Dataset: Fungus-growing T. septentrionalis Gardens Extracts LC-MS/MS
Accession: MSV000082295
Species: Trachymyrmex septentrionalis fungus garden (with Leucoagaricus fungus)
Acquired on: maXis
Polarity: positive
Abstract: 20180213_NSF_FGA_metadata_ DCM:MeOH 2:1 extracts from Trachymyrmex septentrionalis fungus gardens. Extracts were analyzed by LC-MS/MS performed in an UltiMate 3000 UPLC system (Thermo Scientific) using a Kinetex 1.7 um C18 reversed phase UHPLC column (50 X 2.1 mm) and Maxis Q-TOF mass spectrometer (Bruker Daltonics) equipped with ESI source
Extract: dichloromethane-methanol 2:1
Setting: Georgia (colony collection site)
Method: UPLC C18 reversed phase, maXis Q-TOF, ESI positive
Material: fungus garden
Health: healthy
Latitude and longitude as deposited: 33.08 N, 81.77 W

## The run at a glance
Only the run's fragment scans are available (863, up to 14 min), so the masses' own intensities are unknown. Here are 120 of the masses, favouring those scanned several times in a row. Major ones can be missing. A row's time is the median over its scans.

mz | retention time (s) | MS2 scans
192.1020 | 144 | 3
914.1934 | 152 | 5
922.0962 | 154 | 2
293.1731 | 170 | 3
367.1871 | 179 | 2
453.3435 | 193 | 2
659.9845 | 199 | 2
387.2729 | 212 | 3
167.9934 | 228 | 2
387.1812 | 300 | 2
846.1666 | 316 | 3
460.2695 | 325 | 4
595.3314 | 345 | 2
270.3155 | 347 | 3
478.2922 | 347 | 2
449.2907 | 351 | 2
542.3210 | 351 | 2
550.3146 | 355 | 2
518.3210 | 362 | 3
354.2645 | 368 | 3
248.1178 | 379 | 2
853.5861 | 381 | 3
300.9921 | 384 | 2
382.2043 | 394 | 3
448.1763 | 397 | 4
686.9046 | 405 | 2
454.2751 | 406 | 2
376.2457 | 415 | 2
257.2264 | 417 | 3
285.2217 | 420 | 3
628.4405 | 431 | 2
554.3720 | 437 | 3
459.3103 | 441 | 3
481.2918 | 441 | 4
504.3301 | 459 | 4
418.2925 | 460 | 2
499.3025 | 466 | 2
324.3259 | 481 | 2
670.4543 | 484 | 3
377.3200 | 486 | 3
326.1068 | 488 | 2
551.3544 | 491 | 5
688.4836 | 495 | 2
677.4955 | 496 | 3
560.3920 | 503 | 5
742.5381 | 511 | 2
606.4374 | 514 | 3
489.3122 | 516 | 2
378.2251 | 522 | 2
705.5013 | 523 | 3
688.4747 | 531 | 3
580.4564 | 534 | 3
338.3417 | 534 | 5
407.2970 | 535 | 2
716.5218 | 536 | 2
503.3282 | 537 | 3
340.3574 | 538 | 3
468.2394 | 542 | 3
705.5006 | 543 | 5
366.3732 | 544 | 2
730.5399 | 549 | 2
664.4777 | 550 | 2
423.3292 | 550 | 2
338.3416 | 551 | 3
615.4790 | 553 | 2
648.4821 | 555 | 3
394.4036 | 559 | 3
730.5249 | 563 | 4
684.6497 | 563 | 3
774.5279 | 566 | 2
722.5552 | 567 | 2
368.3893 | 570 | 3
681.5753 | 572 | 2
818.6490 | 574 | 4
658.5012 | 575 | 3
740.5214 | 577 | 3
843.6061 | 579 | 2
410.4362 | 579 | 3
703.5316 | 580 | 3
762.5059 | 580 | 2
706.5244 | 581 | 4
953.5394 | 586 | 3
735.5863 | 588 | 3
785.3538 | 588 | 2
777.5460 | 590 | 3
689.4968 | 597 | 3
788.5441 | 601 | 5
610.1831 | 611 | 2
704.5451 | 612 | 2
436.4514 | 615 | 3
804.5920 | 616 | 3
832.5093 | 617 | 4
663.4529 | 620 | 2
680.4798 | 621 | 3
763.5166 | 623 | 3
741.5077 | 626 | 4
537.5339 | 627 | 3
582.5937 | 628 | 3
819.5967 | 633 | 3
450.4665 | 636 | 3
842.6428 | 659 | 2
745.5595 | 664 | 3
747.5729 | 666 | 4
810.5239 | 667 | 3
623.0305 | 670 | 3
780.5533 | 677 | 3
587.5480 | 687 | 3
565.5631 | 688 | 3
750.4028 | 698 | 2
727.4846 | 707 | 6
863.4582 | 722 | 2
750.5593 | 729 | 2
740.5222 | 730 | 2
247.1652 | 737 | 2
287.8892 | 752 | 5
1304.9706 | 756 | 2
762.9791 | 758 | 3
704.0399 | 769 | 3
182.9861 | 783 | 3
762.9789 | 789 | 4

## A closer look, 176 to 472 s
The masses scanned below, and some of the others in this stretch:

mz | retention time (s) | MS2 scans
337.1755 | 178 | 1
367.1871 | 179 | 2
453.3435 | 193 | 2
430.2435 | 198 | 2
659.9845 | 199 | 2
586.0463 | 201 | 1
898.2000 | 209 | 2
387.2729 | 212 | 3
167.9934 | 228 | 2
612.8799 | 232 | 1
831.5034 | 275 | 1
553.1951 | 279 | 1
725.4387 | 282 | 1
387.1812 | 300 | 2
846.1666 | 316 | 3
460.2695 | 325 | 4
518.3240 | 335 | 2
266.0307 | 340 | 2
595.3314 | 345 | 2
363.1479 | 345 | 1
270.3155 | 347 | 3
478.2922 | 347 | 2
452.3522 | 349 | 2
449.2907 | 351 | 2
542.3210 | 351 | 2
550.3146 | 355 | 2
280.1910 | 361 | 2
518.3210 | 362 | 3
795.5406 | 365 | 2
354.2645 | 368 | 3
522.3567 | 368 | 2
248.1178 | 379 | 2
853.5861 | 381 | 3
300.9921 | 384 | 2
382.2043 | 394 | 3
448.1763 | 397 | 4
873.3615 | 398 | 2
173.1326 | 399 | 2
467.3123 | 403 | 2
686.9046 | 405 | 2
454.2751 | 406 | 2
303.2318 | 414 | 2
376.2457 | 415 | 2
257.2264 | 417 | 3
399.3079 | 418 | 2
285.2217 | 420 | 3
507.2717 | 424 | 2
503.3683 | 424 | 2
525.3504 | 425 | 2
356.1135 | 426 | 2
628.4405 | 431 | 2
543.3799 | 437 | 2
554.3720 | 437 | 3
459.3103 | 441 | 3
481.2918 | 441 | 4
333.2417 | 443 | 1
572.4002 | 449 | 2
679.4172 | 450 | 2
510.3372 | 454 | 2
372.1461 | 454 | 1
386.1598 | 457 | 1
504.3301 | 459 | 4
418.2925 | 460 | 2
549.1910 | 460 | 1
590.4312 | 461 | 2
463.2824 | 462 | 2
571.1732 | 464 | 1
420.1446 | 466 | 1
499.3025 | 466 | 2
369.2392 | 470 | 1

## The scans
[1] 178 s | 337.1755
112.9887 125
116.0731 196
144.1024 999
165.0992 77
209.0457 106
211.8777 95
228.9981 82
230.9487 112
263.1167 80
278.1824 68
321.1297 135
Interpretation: Tentative formulas, best first: C17H25N2O5+ 0.09.

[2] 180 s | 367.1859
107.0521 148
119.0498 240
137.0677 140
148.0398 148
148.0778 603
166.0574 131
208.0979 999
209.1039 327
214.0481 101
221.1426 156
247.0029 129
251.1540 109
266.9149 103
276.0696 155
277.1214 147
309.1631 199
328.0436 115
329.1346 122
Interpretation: C18H27N2O6+; most likely C18H26N2O6 as [M+H]+. No structure assigned.

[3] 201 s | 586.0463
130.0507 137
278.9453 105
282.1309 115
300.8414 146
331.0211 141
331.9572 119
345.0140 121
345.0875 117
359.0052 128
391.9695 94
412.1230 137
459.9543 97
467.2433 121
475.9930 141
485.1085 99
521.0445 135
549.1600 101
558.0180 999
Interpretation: Mass differences fit C2H4 to 558.0180. Small ions: 130.0507 C5H8NO3+.

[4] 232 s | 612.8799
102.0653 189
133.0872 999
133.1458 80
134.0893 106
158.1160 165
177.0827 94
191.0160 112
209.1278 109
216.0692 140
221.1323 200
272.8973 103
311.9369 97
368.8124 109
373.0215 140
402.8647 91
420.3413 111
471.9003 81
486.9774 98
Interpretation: Small ions: 133.1458 C5H17N4+, 102.0653 C3H8N3O+.

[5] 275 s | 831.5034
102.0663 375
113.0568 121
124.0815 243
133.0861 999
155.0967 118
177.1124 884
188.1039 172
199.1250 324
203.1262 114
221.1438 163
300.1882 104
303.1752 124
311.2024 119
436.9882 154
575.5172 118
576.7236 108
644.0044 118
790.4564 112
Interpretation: No annotation.

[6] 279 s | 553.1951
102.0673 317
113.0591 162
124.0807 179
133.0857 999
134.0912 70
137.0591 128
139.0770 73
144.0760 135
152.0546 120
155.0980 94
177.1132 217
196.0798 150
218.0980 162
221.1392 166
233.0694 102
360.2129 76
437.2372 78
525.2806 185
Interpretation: Small ions: 144.0760 C5H10N3O2+.

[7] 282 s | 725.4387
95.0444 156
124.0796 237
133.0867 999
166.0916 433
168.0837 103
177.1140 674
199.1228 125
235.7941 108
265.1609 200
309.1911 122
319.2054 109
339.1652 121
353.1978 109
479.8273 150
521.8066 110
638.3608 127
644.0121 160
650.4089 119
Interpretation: Mass differences fit C2H5NO2 to 650.4089. Small ions: 133.0867 C6H13O3+. Commonly read as 133.0867 (polyethylene glycol unit), though other structures fit.

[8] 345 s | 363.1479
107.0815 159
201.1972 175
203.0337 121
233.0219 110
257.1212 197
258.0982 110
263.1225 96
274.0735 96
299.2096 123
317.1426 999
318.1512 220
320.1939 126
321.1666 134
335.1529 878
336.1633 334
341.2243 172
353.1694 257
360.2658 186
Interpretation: Mass differences fit CO to 335.1529, CH2O2 to 317.1426.

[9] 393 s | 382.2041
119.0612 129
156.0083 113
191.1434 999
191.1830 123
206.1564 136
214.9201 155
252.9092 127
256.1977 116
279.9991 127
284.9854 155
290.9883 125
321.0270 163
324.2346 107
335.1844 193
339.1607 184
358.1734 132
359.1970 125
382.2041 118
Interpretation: Tentative composition C20H32NO4S+.

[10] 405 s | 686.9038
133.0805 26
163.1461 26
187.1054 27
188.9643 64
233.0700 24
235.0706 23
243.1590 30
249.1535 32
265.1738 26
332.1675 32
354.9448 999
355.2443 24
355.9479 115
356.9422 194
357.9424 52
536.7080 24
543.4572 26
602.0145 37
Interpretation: Reads as inorganic or metal-containing ion. Confidence 0.80.

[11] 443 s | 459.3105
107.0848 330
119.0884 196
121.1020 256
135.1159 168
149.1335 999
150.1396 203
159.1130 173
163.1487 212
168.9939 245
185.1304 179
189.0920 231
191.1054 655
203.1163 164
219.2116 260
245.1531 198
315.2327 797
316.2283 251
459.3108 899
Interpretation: Tentative composition C28H43O5+. Confidence 0.58.

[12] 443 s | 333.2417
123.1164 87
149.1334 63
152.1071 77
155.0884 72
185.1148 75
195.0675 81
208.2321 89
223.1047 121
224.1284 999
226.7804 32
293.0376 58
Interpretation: Tentative composition C19H34NaO3+. Another ion of the same compound would help confirm this. Much of the strong signal is not assigned to this ion.

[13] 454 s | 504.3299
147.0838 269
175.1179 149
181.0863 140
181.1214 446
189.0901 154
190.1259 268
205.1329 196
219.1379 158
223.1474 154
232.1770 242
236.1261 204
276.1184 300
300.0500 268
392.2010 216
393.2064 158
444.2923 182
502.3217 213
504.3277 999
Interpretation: Tentative composition C27H47NNaO6+. This scan alone may not settle the call.

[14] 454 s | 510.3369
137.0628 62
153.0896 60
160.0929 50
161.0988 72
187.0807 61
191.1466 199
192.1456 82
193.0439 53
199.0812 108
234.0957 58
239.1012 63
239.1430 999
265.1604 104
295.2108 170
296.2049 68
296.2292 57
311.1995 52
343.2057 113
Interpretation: C35H44NO2+; most likely C35H40O2 as [M+NH4]+. No structure assigned. This scan alone may not settle the call. Confidence 0.70.

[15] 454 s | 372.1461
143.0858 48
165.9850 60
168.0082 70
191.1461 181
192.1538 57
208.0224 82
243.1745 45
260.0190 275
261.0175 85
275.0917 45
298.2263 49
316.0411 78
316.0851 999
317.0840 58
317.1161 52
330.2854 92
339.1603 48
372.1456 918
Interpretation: Mass differences fit C4H8 to 316.0851. C21H26NOS2+; most likely C21H25NOS2 as [M+H]+. No structure assigned. Confidence 0.88.
Ranked candidates for C21H25NOS2 [M+H]+: CC(C)(C)c1cc(Sc2nc3ccccc3s2)cc(C(C)(C)C)c1O (in silico) 0.19; CC(C)(C)c1cc(Sc2nc3ccccc3s2)c(O)c(C(C)(C)C)c1 (in silico) 0.04; not listed 0.77

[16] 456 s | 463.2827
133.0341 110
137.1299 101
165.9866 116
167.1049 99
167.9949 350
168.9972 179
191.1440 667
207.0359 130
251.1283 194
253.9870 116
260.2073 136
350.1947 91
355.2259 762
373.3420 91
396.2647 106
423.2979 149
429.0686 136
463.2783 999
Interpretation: Tentative composition C28H40NaO4+. This scan alone may not settle the call. Confidence 0.69.
Ranked candidates for C28H40O4 [M+Na]+: Jiangxienone, CC(C)C(C)C=CC(C)C1CCC2C(=CC(=O)OC3(C)CCC=CC3=O)C(=O)CCC21C 0.25; not listed 0.75

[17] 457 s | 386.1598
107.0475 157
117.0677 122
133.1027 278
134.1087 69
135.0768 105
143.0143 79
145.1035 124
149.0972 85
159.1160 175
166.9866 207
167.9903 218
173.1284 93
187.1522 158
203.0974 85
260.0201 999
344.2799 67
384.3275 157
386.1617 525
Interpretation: Small ions: 149.0972 C10H13O+.

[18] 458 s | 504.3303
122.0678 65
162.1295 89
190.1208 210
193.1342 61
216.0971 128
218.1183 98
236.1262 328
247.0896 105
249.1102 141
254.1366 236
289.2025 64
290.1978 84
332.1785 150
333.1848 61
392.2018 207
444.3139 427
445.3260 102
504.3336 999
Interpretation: C27H47NNaO6+; most likely C27H47NO6 as [M+Na]+. No structure assigned. This scan alone may not settle the call. Confidence 0.86.

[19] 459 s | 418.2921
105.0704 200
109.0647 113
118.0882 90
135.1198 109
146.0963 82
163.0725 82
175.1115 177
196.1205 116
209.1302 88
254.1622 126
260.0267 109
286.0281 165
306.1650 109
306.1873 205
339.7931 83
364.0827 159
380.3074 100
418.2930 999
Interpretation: Tentative composition C25H40NO4+. This scan alone may not settle the call.

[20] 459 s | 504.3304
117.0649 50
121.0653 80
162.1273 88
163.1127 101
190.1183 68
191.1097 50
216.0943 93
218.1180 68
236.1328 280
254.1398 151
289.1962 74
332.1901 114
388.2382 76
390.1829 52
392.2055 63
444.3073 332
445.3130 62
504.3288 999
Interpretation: C27H47NNaO6+; most likely C27H47NO6 as [M+Na]+. No structure assigned. This scan alone may not settle the call. Confidence 0.84.

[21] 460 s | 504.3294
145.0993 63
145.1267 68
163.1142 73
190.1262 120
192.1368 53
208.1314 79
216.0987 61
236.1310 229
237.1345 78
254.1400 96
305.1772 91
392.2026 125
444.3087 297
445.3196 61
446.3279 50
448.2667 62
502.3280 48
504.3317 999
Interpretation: Mass differences fit C4H8 to 448.2667, C2H4O2 to 444.3087. C27H47NNaO6+; most likely C27H47NO6 as [M+Na]+. No structure assigned. This scan alone may not settle the call. Confidence 0.86.

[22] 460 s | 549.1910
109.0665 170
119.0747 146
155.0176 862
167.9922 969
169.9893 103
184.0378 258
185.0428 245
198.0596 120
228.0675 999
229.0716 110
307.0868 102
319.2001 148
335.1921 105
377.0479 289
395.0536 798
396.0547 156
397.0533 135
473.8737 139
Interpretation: C27H37N2O4S3+; most likely C27H36N2O4S3 as [M+H]+. No structure assigned. Confidence 0.75.

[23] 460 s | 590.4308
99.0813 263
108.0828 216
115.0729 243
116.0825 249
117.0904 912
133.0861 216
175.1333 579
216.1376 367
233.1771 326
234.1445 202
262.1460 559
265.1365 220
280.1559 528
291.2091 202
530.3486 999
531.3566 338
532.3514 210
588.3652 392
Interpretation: Mass differences fit C3H9N to 531.3566. Small ions: 99.0813 C6H11O+.

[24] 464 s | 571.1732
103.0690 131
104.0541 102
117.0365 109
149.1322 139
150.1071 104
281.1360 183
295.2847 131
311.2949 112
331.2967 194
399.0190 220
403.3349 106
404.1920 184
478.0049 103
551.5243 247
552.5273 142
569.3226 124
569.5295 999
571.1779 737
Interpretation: Elutes with scan 22, and together they fit one molecule, C27H36N2O4S3, as [M+H]+ there and [M+Na]+ here. The ion is then C27H36N2NaO4S3+.

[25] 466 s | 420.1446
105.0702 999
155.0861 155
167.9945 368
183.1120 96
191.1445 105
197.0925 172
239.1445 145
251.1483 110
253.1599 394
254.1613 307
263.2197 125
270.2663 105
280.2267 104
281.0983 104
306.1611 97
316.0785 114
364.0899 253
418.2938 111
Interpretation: Small ions: 155.0861 C12H11+, 105.0702 C8H9+.

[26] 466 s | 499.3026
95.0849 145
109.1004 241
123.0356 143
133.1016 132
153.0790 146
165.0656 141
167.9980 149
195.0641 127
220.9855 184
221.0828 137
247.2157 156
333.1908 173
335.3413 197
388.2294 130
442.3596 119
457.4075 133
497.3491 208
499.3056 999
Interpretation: Tentative composition C28H44NaO6+. The call may need more than this one scan.

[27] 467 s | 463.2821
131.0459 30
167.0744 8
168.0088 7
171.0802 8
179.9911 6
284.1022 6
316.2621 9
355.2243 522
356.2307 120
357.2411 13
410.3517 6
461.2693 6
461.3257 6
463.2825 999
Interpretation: C28H40NaO4+; most likely C28H40O4 as [M+Na]+. No structure assigned. Confidence 0.75.
Ranked candidates for C28H40O4 [M+Na]+: Jiangxienone, CC(C)C(C)C=CC(C)C1CCC2C(=CC(=O)OC3(C)CCC=CC3=O)C(=O)CCC21C 0.48; not listed 0.52

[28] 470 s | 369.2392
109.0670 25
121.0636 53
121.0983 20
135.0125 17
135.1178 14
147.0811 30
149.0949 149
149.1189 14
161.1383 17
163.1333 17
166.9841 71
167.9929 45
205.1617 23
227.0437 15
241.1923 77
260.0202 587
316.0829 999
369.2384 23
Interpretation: Tentative composition C22H34NaO3+. Another ion of the same compound would help confirm this. Much of the strong signal is not assigned to this ion.

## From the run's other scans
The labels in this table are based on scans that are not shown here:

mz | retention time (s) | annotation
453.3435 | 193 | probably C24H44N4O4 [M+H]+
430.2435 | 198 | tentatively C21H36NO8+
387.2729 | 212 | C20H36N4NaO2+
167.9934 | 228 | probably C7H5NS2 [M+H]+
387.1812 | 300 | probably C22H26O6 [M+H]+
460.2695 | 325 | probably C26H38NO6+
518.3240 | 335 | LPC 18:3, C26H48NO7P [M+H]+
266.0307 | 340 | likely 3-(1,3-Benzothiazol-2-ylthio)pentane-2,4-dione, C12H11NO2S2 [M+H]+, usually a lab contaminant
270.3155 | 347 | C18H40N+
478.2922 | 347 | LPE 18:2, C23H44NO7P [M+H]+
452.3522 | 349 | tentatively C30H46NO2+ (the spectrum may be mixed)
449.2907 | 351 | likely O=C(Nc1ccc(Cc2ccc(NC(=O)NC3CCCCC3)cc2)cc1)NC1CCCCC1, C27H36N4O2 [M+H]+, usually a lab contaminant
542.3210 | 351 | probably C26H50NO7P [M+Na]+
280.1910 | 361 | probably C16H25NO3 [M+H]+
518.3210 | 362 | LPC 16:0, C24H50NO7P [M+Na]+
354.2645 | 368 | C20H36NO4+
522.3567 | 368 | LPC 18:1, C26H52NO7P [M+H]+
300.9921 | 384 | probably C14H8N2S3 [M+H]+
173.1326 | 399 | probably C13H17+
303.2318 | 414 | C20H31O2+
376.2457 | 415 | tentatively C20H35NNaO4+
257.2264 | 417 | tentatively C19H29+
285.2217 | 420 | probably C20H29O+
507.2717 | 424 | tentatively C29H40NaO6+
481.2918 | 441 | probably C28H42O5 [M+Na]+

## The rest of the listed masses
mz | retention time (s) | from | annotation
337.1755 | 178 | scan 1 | unknown
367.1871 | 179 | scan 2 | probably C18H26N2O6 [M+H]+
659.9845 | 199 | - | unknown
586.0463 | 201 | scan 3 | unknown
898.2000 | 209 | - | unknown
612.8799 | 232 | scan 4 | unknown
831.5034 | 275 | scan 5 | unknown
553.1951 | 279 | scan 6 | unknown
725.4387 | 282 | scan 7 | unknown
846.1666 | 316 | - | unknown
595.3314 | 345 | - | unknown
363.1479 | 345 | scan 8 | unknown
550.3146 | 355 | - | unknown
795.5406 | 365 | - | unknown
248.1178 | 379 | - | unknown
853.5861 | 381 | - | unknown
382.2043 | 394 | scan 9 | tentatively C20H32NO4S+
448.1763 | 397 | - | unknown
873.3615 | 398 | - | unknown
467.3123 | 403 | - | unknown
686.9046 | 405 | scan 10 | probably an inorganic or metal-containing ion
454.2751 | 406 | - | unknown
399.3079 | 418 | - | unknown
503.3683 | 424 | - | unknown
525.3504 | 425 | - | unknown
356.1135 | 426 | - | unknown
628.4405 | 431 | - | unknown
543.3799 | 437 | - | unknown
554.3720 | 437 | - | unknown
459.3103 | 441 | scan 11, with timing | probably [M+H]+ of the molecule that gives 481.2918 (C28H42O5)
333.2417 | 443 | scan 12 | tentatively C19H34NaO3+ (the spectrum may be mixed)
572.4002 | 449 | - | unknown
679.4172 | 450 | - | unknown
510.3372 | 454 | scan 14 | probably C35H40O2 [M+NH4]+
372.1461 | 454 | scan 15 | probably C21H25NOS2 [M+H]+
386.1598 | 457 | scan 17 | unknown
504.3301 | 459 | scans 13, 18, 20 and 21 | probably C27H47NO6 [M+Na]+
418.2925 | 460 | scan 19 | tentatively C25H40NO4+
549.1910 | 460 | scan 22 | probably C27H36N2O4S3 [M+H]+
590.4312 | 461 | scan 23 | unknown
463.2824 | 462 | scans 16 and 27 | probably C28H40O4 [M+Na]+
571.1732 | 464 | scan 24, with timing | probably [M+Na]+ of the molecule that gives 549.1910 (C27H36N2O4S3)
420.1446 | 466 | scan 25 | unknown
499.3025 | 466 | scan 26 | tentatively C28H44NaO6+
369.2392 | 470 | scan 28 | tentatively C22H34NaO3+ (the spectrum may be mixed)

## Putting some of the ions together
- At 441 s, 2 masses probably come from one molecule, C28H42O5: 481.2918 [M+Na]+ and 459.3103 [M+H]+.
- At 460 s, 2 masses probably come from one molecule, C27H36N2O4S3: 549.1910 [M+H]+ and 571.1732 [M+Na]+.